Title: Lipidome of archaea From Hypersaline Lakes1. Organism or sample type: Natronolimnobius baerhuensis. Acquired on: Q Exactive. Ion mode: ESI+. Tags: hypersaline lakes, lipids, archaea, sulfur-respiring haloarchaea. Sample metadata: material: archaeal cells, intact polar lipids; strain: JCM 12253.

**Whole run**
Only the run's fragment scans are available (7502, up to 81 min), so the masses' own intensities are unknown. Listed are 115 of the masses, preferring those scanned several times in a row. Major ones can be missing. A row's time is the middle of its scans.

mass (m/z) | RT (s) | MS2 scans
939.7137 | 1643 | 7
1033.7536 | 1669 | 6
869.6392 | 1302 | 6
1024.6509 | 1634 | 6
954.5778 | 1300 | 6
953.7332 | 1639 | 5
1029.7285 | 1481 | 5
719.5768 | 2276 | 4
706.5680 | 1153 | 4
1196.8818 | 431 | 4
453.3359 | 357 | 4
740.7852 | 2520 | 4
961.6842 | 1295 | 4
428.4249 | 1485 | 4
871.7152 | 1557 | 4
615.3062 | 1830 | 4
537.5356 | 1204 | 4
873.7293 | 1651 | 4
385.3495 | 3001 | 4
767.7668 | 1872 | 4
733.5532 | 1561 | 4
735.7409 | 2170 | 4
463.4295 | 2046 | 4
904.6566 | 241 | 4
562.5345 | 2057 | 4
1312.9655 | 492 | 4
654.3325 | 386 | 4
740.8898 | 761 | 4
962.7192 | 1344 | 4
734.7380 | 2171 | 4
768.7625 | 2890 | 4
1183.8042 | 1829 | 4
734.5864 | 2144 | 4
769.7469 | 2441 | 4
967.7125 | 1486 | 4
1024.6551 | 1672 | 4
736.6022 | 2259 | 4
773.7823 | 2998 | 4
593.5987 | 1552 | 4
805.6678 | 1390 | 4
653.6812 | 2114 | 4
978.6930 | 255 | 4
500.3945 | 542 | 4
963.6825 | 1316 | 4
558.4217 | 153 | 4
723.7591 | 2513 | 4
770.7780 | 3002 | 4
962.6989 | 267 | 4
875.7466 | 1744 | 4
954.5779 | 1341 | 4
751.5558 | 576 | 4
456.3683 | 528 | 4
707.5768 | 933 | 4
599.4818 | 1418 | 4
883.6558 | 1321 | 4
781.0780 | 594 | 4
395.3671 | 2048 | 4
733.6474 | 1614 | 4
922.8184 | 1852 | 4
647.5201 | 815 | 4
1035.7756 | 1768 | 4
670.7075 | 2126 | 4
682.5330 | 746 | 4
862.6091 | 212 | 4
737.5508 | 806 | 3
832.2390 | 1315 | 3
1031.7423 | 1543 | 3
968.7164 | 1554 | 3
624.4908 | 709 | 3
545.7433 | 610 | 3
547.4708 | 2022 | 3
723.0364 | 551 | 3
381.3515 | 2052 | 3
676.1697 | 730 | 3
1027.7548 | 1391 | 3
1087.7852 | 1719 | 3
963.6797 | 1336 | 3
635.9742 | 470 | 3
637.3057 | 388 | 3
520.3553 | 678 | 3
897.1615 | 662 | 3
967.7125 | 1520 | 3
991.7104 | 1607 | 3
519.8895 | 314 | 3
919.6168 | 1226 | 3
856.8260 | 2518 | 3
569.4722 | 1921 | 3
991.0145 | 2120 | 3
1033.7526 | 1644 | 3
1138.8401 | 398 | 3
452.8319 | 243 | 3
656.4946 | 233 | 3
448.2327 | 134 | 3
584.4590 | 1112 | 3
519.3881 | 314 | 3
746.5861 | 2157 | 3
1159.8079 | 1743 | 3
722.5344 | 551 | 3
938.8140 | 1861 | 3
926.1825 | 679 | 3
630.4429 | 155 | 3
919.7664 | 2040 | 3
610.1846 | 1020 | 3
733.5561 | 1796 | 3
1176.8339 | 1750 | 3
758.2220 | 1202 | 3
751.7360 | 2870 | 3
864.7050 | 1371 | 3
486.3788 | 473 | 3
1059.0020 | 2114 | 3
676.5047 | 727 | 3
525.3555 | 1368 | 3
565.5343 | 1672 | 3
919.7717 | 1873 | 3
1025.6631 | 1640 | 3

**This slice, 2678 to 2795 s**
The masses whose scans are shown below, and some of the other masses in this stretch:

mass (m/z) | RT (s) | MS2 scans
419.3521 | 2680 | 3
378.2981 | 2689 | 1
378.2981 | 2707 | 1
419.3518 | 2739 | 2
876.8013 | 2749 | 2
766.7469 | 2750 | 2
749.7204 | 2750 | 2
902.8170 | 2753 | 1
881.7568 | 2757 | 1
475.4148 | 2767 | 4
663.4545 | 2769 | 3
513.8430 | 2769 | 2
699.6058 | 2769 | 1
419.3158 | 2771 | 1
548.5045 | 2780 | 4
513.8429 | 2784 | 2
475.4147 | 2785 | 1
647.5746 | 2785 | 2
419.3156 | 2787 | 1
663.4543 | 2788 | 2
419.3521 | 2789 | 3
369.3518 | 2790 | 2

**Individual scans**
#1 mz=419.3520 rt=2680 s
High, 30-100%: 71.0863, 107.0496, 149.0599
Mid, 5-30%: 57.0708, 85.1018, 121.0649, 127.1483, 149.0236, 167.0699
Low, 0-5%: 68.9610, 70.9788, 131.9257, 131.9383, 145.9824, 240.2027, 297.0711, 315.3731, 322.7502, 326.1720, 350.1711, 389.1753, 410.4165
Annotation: Likely formula C27H46O3 ([M+H]+, ion C27H47O3+). Likely class: Fatty Acyls.
Peak formulas, by exact mass: 57.0708 = C4H9+; 71.0863 = C5H11+; 85.1018 = C6H13+; 107.0496 = C7H7O+; 121.0649 = C8H9O+; 127.1483 = C9H19+; 149.0599 = C9H9O2+
Possible structures for C27H46O3 [M+H]+ (probability): octadecyl 3-(4-hydroxyphenyl)propanoate, CCCCCCCCCCCCCCCCCCOC(=O)CCc1ccc(O)cc1 (0.29); none of these (0.71)

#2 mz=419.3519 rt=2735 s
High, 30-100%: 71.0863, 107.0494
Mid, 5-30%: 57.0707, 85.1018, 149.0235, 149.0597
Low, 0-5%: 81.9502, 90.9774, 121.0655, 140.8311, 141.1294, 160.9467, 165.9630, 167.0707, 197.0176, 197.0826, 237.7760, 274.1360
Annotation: Likely formula C27H46O3 ([M+H]+, ion C27H47O3+). Likely class: Fatty Acyls.
Peak formulas, by exact mass: 57.0707 = C4H9+; 71.0863 = C5H11+; 85.1018 = C6H13+; 107.0494 = C7H7O+; 149.0597 = C9H9O2+; 167.0707 = C9H11O3+
Possible structures for C27H46O3 [M+H]+ (probability): octadecyl 3-(4-hydroxyphenyl)propanoate, CCCCCCCCCCCCCCCCCCOC(=O)CCc1ccc(O)cc1 (0.29); none of these (0.71)

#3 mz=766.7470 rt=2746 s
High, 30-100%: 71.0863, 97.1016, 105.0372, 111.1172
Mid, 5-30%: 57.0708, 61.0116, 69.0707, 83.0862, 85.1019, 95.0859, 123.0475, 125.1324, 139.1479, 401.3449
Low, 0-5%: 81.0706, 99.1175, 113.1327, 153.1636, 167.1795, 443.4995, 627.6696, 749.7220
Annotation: Small ions: 111.1172 C8H15+, 97.1016 C7H13+, 95.0859 C7H11+, 85.1019 C6H13+, 83.0862 C6H11+, 71.0863 C5H11+, 69.0707 C5H9+.

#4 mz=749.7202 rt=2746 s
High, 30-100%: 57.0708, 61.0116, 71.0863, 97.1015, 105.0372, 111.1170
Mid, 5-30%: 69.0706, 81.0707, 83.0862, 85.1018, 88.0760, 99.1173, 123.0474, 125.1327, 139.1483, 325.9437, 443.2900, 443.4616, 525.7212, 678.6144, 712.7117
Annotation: Small ions: 139.1483 C10H19+, 125.1327 C9H17+, 111.1170 C8H15+, 99.1173 C7H15+, 97.1015 C7H13+, 88.0760 C4H10NO+, 85.1018 C6H13+, 83.0862 C6H11+, 81.0707 C6H9+, 71.0863 C5H11+, 69.0706 C5H9+. Ranked ion formulas (unconfirmed): C49H97O2S+ 0.20.

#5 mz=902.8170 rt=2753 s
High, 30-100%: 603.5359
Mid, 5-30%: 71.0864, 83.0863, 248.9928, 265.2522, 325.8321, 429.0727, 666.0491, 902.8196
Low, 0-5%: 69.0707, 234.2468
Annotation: Level 3: TG 54:3 | C57H104O6 | [M+NH4]+. Only the total of carbons and double bonds is known.
Peak formulas, by exact mass: 69.0707 = C5H9+; 71.0864 = C5H11+; 83.0863 = C6H11+; 603.5359 = C39H71O4+; 902.8196 = C57H108NO6+ (precursor)

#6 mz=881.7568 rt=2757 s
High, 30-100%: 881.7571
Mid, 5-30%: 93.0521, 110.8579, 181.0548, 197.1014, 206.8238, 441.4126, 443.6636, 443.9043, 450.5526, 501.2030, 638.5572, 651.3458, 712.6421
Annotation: Ion formula C55H102NaO6+; adduct and structure open. Another ion of the same compound would help confirm this.

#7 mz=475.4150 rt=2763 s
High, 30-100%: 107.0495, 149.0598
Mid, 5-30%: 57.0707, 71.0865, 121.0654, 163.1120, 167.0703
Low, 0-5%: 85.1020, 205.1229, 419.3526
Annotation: Ion formula C31H55O3+; adduct and structure open. Likely class: Fatty Acyls.
Peak formulas, by exact mass: 57.0707 = C4H9+; 71.0865 = C5H11+; 107.0495 = C7H7O+; 121.0654 = C8H9O+; 149.0598 = C9H9O2+; 163.1120 = C11H15O+; 167.0703 = C9H11O3+

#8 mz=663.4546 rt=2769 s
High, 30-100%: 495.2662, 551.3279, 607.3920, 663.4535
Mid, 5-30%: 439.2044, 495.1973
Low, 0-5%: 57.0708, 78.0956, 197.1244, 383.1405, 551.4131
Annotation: Likely Tris(2,4-di-tert-butylphenyl)phosphate, CC(C)(C)c1ccc(OP(=O)(Oc2ccc(C(C)(C)C)cc2C(C)(C)C)Oc2ccc(C(C)(C)C)cc2C(C)(C)C)c(C(C)(C)C)c1 (C42H63O4P, [M+H]+).

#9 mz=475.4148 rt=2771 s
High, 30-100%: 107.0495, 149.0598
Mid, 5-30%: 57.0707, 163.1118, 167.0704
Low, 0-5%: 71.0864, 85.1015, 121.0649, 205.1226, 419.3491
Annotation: Likely octadecyl 3-(3-tert-butyl-4-hydroxyphenyl)propanoate, CCCCCCCCCCCCCCCCCCOC(=O)CCc1ccc(O)c(C(C)(C)C)c1 or a close isomer (C31H54O3, [M+H]+). Likely class: Fatty Acyls.
Peak formulas, by exact mass: 57.0707 = C4H9+; 71.0864 = C5H11+; 107.0495 = C7H7O+; 149.0598 = C9H9O2+; 163.1118 = C11H15O+; 167.0704 = C9H11O3+

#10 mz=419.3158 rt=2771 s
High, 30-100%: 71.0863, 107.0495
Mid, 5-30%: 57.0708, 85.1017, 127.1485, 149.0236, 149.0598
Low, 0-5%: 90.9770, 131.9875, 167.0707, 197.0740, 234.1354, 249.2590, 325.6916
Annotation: Likely formula C26H42O4 ([M+H]+, ion C26H43O4+).
Peak formulas, by exact mass: 57.0708 = C4H9+; 71.0863 = C5H11+; 85.1017 = C6H13+; 107.0495 = C7H7O+; 127.1485 = C9H19+; 149.0236 = C8H5O3+; 149.0598 = C9H9O2+; 167.0707 = C9H11O3+

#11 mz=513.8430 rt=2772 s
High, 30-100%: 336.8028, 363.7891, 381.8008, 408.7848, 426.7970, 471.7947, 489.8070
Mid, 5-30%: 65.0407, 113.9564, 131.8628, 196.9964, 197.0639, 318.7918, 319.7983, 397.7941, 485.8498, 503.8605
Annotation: Likely inorganic or metal-containing ion.

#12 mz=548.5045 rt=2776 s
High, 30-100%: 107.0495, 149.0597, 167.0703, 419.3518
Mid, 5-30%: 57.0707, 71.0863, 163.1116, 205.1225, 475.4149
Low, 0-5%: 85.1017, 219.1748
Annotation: Likely Irganox 1076, CCCCCCCCCCCCCCCCCCOC(=O)CCc1cc(C(C)(C)C)c(O)c(C(C)(C)C)c1 or a close isomer (C35H62O3, [M+NH4]+). Likely class: Fatty Acyls.
Peak formulas, by exact mass: 57.0707 = C4H9+; 71.0863 = C5H11+; 85.1017 = C6H13+; 107.0495 = C7H7O+; 149.0597 = C9H9O2+; 163.1116 = C11H15O+; 167.0703 = C9H11O3+; 205.1225 = C13H17O2+; 475.4149 = C31H55O3+ loss of C4H11N

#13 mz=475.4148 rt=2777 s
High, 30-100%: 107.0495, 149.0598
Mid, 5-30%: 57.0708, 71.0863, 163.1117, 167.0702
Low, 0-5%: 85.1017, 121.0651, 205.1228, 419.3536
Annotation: Likely octadecyl 3-(3-tert-butyl-4-hydroxyphenyl)propanoate, CCCCCCCCCCCCCCCCCCOC(=O)CCc1ccc(O)c(C(C)(C)C)c1 or a close isomer (C31H54O3, [M+H]+). Likely class: Fatty Acyls.
Peak formulas, by exact mass: 57.0708 = C4H9+; 71.0863 = C5H11+; 85.1017 = C6H13+; 107.0495 = C7H7O+; 149.0598 = C9H9O2+; 163.1117 = C11H15O+; 167.0702 = C9H11O3+

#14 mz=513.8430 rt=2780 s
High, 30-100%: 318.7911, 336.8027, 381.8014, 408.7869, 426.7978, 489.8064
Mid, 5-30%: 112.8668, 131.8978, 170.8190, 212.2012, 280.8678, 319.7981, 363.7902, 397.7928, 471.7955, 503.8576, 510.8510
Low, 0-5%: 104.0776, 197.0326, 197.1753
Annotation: Likely inorganic or metal-containing ion.

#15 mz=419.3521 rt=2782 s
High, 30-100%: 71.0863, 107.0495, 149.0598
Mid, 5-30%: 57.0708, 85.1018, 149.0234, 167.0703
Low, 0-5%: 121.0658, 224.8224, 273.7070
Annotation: Likely formula C27H46O3 ([M+H]+, ion C27H47O3+). Likely class: Fatty Acyls.
Peak formulas, by exact mass: 57.0708 = C4H9+; 71.0863 = C5H11+; 85.1018 = C6H13+; 107.0495 = C7H7O+; 121.0658 = C8H9O+; 149.0598 = C9H9O2+; 167.0703 = C9H11O3+
Possible structures for C27H46O3 [M+H]+ (probability): octadecyl 3-(4-hydroxyphenyl)propanoate, CCCCCCCCCCCCCCCCCCOC(=O)CCc1ccc(O)cc1 (0.29); none of these (0.71)

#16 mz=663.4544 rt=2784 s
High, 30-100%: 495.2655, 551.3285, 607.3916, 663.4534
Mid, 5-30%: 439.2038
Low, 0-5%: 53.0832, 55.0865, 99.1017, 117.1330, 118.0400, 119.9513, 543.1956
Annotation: Likely Tris(2,4-di-tert-butylphenyl)phosphate, CC(C)(C)c1ccc(OP(=O)(Oc2ccc(C(C)(C)C)cc2C(C)(C)C)Oc2ccc(C(C)(C)C)cc2C(C)(C)C)c(C(C)(C)C)c1 (C42H63O4P, [M+H]+).

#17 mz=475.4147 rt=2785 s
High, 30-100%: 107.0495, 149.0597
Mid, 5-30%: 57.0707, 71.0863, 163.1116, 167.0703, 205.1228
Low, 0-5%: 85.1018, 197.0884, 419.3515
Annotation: Likely octadecyl 3-(3-tert-butyl-4-hydroxyphenyl)propanoate, CCCCCCCCCCCCCCCCCCOC(=O)CCc1ccc(O)c(C(C)(C)C)c1 or a close isomer (C31H54O3, [M+H]+). Likely class: Fatty Acyls.
Peak formulas, by exact mass: 57.0707 = C4H9+; 71.0863 = C5H11+; 107.0495 = C7H7O+; 149.0597 = C9H9O2+; 163.1116 = C11H15O+; 167.0703 = C9H11O3+; 205.1228 = C13H17O2+

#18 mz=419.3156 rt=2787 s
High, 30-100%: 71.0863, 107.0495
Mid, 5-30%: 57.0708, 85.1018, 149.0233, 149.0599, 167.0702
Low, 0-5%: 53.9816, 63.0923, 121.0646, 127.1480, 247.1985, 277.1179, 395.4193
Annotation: Likely formula C26H42O4 ([M+H]+, ion C26H43O4+).
Peak formulas, by exact mass: 57.0708 = C4H9+; 71.0863 = C5H11+; 85.1018 = C6H13+; 107.0495 = C7H7O+; 127.1480 = C9H19+; 149.0233 = C8H5O3+; 149.0599 = C9H9O2+; 167.0702 = C9H11O3+

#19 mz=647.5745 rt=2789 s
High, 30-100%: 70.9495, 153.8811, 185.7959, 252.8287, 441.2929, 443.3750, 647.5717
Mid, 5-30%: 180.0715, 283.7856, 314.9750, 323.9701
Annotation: Likely inorganic or metal-containing ion.

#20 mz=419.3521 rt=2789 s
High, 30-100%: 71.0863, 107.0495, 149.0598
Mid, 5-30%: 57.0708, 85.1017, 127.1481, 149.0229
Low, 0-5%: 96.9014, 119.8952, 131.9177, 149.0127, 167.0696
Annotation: Likely formula C27H46O3 ([M+H]+, ion C27H47O3+). Likely class: Fatty Acyls.
Peak formulas, by exact mass: 57.0708 = C4H9+; 71.0863 = C5H11+; 85.1017 = C6H13+; 107.0495 = C7H7O+; 127.1481 = C9H19+; 149.0598 = C9H9O2+
Possible structures for C27H46O3 [M+H]+ (probability): octadecyl 3-(4-hydroxyphenyl)propanoate, CCCCCCCCCCCCCCCCCCOC(=O)CCc1ccc(O)cc1 (0.29); none of these (0.71)

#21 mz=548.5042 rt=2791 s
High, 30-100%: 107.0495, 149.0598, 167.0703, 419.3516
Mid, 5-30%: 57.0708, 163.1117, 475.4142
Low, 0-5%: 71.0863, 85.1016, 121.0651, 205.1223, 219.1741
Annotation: Likely Irganox 1076, CCCCCCCCCCCCCCCCCCOC(=O)CCc1cc(C(C)(C)C)c(O)c(C(C)(C)C)c1 or a close isomer (C35H62O3, [M+NH4]+). Likely class: Fatty Acyls.
Peak formulas, by exact mass: 57.0708 = C4H9+; 71.0863 = C5H11+; 107.0495 = C7H7O+; 149.0598 = C9H9O2+; 163.1117 = C11H15O+; 167.0703 = C9H11O3+; 205.1223 = C13H17O2+

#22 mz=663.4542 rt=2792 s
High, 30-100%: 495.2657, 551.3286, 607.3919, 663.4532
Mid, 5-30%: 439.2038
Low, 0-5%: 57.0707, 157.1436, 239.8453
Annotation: Likely Tris(2,4-di-tert-butylphenyl)phosphate, CC(C)(C)c1ccc(OP(=O)(Oc2ccc(C(C)(C)C)cc2C(C)(C)C)Oc2ccc(C(C)(C)C)cc2C(C)(C)C)c(C(C)(C)C)c1 (C42H63O4P, [M+H]+).

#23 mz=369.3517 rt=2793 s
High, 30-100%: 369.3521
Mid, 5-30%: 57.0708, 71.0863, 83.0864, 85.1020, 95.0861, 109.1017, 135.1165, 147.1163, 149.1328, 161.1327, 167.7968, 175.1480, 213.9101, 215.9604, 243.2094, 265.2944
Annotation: Ion formula C27H45+; adduct and structure open. Likely class: Steroids and steroid derivatives.
Peak formulas, by exact mass: 57.0708 = C4H9+; 71.0863 = C5H11+; 83.0864 = C6H11+; 85.1020 = C6H13+; 95.0861 = C7H11+; 109.1017 = C8H13+; 135.1165 = C10H15+; 149.1328 = C11H17+; 161.1327 = C12H17+; 175.1480 = C13H19+; 369.3521 = C27H45+ (precursor)

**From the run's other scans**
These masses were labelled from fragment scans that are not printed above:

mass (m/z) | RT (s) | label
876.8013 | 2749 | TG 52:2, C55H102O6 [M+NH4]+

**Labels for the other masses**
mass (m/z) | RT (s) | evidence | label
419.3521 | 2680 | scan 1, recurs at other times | probably C27H46O3 [M+H]+ (perhaps background, or a peak's tail)
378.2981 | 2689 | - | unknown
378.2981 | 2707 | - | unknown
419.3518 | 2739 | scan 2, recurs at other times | probably C27H46O3 [M+H]+ (perhaps background, or a peak's tail)
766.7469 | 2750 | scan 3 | unknown
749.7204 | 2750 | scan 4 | unknown
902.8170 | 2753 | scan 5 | TG 54:3, C57H104O6 [M+NH4]+
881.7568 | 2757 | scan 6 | probably C55H102NaO6+
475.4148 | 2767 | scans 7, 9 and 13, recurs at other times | likely octadecyl 3-(3-tert-butyl-4-hydroxyphenyl)propanoate or an isomer, C31H54O3 [M+H]+, usually a lab contaminant (perhaps background, or a peak's tail)
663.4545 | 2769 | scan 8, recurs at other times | likely Tris(2,4-di-tert-butylphenyl)phosphate, C42H63O4P [M+H]+, usually a lab contaminant (perhaps background, or a peak's tail)
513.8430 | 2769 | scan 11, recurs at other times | probably an inorganic or metal-containing ion (perhaps background, or a peak's tail)
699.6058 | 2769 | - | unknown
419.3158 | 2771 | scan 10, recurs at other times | probably C26H42O4 [M+H]+ (perhaps background, or a peak's tail)
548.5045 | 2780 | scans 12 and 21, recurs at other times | likely Irganox 1076 or an isomer, C35H62O3 [M+NH4]+, usually a lab contaminant (perhaps background, or a peak's tail)
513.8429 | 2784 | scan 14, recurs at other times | probably an inorganic or metal-containing ion (perhaps background, or a peak's tail)
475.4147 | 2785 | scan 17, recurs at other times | likely octadecyl 3-(3-tert-butyl-4-hydroxyphenyl)propanoate or an isomer, C31H54O3 [M+H]+, usually a lab contaminant (perhaps background, or a peak's tail)
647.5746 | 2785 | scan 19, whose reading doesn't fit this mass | unknown
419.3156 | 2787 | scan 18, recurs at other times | probably C26H42O4 [M+H]+ (perhaps background, or a peak's tail)
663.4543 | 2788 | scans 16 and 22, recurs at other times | likely Tris(2,4-di-tert-butylphenyl)phosphate, C42H63O4P [M+H]+, usually a lab contaminant (perhaps background, or a peak's tail)
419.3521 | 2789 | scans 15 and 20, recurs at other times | probably C27H46O3 [M+H]+ (perhaps background, or a peak's tail)
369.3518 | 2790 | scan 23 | C27H45+